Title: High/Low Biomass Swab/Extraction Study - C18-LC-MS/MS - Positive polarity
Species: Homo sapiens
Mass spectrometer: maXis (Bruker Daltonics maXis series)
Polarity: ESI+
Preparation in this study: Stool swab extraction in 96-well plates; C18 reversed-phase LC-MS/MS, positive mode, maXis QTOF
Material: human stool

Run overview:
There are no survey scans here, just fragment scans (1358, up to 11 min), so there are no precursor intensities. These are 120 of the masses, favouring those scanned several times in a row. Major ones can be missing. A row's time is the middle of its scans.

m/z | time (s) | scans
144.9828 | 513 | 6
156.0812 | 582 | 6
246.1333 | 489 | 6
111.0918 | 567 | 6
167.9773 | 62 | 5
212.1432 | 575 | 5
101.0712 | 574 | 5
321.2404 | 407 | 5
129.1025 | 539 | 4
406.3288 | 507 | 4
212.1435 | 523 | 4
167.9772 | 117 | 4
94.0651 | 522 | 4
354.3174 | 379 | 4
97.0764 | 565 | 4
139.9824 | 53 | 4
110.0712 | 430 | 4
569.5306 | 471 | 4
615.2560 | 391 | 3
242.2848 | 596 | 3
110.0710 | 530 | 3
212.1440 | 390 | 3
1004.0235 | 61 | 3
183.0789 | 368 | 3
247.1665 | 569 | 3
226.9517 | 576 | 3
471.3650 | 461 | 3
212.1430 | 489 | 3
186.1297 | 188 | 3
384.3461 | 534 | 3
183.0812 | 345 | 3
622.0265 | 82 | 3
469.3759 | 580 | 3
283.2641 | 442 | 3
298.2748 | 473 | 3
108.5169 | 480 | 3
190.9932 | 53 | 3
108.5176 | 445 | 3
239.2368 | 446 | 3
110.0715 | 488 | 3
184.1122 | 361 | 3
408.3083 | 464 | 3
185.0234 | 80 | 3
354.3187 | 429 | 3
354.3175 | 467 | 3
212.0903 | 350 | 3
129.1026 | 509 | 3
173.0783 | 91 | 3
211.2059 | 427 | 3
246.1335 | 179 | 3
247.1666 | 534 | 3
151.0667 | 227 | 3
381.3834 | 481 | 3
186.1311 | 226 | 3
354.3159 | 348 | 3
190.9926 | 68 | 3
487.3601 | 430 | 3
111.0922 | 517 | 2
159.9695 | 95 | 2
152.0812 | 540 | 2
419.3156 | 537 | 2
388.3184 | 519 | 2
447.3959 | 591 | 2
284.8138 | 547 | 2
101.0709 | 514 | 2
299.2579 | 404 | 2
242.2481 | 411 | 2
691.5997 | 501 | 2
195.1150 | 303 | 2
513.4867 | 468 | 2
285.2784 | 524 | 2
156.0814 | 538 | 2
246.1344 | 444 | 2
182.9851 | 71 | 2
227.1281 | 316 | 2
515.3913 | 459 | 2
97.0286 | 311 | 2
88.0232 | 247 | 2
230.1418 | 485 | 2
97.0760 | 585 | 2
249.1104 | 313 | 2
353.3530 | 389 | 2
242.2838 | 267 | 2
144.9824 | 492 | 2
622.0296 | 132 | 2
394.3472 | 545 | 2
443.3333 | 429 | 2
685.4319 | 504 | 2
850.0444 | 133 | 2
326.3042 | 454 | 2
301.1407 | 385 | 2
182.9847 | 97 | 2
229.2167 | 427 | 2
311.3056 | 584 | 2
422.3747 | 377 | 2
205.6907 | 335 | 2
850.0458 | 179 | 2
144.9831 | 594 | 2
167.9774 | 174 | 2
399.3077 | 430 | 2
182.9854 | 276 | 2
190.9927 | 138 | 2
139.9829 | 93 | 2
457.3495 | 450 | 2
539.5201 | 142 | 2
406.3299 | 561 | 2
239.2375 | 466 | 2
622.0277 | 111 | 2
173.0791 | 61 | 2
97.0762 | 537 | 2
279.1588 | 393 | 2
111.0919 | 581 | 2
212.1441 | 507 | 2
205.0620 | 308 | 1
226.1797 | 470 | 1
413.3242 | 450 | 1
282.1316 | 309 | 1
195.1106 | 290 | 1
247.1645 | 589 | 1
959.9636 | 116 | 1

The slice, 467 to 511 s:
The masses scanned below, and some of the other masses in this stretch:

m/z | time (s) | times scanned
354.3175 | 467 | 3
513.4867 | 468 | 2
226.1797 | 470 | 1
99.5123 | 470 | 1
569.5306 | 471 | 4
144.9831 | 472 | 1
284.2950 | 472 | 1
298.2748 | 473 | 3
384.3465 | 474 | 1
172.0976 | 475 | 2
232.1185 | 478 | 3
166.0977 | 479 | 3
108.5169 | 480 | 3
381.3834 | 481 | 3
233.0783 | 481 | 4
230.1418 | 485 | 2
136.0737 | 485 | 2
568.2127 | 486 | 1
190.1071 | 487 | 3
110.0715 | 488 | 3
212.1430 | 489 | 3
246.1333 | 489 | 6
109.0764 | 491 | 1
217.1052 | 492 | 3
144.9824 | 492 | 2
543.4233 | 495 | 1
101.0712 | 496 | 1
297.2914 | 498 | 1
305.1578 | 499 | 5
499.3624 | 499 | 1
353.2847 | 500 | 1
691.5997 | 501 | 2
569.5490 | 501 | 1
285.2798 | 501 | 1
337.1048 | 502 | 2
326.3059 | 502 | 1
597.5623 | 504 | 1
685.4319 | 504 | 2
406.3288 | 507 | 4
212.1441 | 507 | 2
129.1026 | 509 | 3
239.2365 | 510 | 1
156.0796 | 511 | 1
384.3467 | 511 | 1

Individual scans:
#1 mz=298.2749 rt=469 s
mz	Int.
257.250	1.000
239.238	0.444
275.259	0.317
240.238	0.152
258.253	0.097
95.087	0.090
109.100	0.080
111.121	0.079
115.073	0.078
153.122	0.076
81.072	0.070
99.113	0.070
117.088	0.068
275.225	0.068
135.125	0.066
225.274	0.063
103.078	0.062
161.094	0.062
Ion formula probably C18H36NO2+. This scan alone may not settle the call. Confidence 0.90.
Peak formulas, by exact mass: 257.250 C16H33O2+ (loss of C2H3N); 239.238 C16H31O+ (loss of C2H5NO); 109.100 C8H13+; 95.087 C7H11+

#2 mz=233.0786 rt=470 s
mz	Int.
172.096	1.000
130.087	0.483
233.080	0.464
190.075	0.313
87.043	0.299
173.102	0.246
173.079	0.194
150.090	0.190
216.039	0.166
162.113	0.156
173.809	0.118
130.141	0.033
Low-mass fragments fit 130.087 C6H12NO2+, 87.043 C4H7O2+.

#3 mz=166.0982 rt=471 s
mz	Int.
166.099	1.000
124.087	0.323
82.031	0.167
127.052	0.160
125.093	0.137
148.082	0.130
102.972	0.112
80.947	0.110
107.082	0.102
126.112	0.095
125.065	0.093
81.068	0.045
Ion formula probably C8H12N3O+. This scan alone may not settle the call.

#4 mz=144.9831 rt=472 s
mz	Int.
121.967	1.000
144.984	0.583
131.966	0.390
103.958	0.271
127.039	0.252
Probably not a sample metabolite as such: chromium adduct ion, CrC2H7NO3+. Confidence 0.86.

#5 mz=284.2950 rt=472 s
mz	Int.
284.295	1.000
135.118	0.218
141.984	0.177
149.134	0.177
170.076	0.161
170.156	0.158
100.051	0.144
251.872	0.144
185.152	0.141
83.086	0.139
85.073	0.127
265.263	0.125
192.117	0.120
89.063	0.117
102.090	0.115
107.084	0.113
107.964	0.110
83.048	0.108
Ion formula probably C18H38NO+.

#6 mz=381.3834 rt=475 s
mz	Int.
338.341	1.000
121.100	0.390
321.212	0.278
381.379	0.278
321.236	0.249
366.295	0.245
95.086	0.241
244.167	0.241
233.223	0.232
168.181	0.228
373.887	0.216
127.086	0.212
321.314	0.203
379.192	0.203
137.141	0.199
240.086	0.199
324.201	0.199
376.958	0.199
Low-mass fragments fit 95.086 C7H11+.

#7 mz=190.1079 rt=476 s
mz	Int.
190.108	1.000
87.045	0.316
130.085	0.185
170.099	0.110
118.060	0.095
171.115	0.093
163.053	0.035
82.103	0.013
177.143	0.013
Ion formula probably C8H16NO4+.

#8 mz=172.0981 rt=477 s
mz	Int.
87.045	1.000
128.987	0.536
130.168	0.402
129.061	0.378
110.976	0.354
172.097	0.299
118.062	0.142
Ion formula probably C8H14NO3+. This scan alone may not settle the call.

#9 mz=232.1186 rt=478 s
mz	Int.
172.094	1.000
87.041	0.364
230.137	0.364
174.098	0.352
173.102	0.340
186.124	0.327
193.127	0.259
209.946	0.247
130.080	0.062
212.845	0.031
Ion formula probably C10H18NO5+. Another ion of the same compound would help confirm this. Some main peaks are unassigned, so the spectrum may be mixed.

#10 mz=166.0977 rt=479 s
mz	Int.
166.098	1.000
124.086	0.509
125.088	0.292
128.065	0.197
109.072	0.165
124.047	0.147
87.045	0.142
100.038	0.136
Ion formula probably C8H12N3O+. This scan alone may not settle the call.

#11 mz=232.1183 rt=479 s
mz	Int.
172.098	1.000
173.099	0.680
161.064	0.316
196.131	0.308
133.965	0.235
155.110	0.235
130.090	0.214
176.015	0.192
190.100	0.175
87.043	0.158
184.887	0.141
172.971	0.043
Losses from the precursor: C2H4O2 to 172.098. Low-mass fragments fit 87.043 C4H7O2+.

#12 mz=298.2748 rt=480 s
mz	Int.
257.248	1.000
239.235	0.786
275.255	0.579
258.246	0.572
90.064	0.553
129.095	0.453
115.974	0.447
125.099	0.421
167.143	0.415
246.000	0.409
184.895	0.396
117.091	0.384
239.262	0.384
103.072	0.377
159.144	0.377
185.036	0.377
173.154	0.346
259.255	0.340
Ion formula probably C18H36NO2+. Some main peaks are unassigned, so the spectrum may be mixed.

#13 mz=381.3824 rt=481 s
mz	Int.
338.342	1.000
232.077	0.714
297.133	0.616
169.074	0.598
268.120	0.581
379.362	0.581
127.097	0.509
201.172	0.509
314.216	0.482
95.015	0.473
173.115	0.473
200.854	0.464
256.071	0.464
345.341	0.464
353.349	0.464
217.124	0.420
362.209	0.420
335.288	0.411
Losses from the precursor: C2H4 to 353.349.

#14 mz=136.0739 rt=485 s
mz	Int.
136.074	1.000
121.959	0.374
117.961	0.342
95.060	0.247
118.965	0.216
Ion formula probably C6H11NNaO+. This scan alone may not settle the call.

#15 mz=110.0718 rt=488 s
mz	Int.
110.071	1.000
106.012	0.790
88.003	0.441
Ion formula probably C5H8N3+. This scan alone may not settle the call.

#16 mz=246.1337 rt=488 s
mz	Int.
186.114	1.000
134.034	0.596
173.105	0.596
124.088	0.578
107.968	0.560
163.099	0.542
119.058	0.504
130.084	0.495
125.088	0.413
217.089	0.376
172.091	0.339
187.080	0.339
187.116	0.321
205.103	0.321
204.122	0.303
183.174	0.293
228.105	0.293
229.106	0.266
Losses from the precursor: NH3 to 229.106, C2H2O to 204.122, C2H4O2 to 186.114.

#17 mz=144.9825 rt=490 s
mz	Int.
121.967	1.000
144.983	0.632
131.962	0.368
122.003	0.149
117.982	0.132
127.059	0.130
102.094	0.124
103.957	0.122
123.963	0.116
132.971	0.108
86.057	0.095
Likely inorganic or metal-containing ion. Confidence 0.80.

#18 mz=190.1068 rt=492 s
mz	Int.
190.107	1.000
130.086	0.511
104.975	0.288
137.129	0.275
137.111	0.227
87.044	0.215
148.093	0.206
Ion formula probably C8H16NO4+. This scan alone may not settle the call.

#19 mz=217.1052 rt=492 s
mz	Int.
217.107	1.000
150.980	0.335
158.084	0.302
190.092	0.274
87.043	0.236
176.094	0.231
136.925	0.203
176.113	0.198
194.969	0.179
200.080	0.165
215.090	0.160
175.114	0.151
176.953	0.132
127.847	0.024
Losses from the precursor: NH3 to 200.080. Low-mass fragments fit 87.043 C4H7O2+.

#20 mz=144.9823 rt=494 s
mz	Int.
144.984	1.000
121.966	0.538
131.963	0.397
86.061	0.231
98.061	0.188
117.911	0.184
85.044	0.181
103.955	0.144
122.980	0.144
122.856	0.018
Probably not a sample metabolite as such: iron adduct ion, FeC3H7NO2+. Confidence 0.95.

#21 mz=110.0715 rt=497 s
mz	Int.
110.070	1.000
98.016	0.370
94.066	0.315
Ion formula probably C5H8N3+. This scan alone may not settle the call.

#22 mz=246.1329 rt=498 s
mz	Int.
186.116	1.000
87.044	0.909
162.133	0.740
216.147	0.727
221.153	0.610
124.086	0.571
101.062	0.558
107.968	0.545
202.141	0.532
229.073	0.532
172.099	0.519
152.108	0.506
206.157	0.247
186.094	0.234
Low-mass fragments fit 152.108 C9H14NO+, 87.044 C4H7O2+.

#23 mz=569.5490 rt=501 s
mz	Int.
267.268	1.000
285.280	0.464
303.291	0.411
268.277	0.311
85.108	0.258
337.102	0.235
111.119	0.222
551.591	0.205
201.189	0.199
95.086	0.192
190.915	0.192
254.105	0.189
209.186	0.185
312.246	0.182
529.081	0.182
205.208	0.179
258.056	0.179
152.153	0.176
Ion formula probably C36H73O4+. Some main peaks are unassigned, so the spectrum may be mixed.

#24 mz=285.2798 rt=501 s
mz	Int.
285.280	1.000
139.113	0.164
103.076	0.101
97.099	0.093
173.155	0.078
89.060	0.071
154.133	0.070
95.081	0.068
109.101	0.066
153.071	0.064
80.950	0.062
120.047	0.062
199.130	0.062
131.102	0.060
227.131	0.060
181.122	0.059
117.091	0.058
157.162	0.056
[M+H]+ of C18H36O2; a weak lead is Methyl heptadecanoate, CCCCCCCCCCCCCCCCC(=O)OC or something close to it.

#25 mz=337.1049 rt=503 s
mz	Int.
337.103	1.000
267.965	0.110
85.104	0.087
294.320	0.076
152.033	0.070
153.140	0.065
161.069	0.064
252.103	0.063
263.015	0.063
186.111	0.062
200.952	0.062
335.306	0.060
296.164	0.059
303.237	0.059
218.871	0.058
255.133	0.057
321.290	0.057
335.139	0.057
Ion formula probably C18H18NaO5+. Another ion of the same compound would help confirm this.

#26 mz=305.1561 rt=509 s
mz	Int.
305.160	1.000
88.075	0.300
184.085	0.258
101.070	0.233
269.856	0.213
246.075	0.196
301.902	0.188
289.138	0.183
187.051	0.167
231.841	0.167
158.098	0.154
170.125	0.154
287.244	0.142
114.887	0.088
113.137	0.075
Low-mass fragments fit 101.070 C4H9N2O+, 88.075 C4H10NO+.

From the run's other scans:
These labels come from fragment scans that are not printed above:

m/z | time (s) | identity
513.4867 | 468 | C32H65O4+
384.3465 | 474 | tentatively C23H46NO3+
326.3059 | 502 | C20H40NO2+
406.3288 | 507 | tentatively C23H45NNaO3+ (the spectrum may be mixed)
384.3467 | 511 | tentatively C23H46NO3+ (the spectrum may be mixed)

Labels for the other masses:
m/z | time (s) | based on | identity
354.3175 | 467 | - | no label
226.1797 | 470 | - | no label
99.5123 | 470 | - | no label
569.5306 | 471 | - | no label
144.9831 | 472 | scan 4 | probably a chromium adduct ion
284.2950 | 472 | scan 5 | tentatively C18H38NO+
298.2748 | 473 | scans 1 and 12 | tentatively C18H36NO2+
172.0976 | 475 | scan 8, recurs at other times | tentatively C8H14NO3+ (perhaps background, or a peak's tail)
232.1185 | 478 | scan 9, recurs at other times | tentatively C10H18NO5+ (the spectrum may be mixed) (perhaps background, or a peak's tail)
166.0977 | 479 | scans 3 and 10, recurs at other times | tentatively C8H12N3O+ (perhaps background, or a peak's tail)
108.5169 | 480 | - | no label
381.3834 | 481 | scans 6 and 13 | no label
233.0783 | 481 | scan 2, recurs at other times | no label (perhaps background, or a peak's tail)
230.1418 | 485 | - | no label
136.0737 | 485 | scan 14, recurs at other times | tentatively C6H11NNaO+ (perhaps background, or a peak's tail)
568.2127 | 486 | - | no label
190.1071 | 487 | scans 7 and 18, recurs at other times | tentatively C8H16NO4+ (perhaps background, or a peak's tail)
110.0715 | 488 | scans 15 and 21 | tentatively C5H8N3+
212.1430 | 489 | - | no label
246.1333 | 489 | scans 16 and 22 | no label
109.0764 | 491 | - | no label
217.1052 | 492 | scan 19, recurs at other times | no label (perhaps background, or a peak's tail)
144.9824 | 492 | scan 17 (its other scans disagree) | probably an inorganic or metal-containing ion
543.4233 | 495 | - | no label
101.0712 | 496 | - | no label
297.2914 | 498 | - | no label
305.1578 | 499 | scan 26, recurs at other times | no label (perhaps background, or a peak's tail)
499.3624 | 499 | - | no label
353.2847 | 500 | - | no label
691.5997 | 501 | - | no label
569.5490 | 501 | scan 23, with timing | probably [2M+H]+ of the molecule that gives 285.2798 (tentatively Methyl heptadecanoate or an isomer), often an added standard
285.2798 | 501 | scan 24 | tentatively Methyl heptadecanoate or an isomer, C18H36O2 [M+H]+, often an added standard
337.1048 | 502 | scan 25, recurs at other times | tentatively C18H18NaO5+ (perhaps background, or a peak's tail)
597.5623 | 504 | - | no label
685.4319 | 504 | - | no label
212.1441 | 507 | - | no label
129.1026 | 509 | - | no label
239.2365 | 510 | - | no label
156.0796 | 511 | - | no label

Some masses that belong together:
- At 501 s, 2 masses probably come from one molecule, tentatively Methyl heptadecanoate or an isomer (C18H36O2), often an added standard: 285.2798 [M+H]+ and 569.5490 [2M+H]+.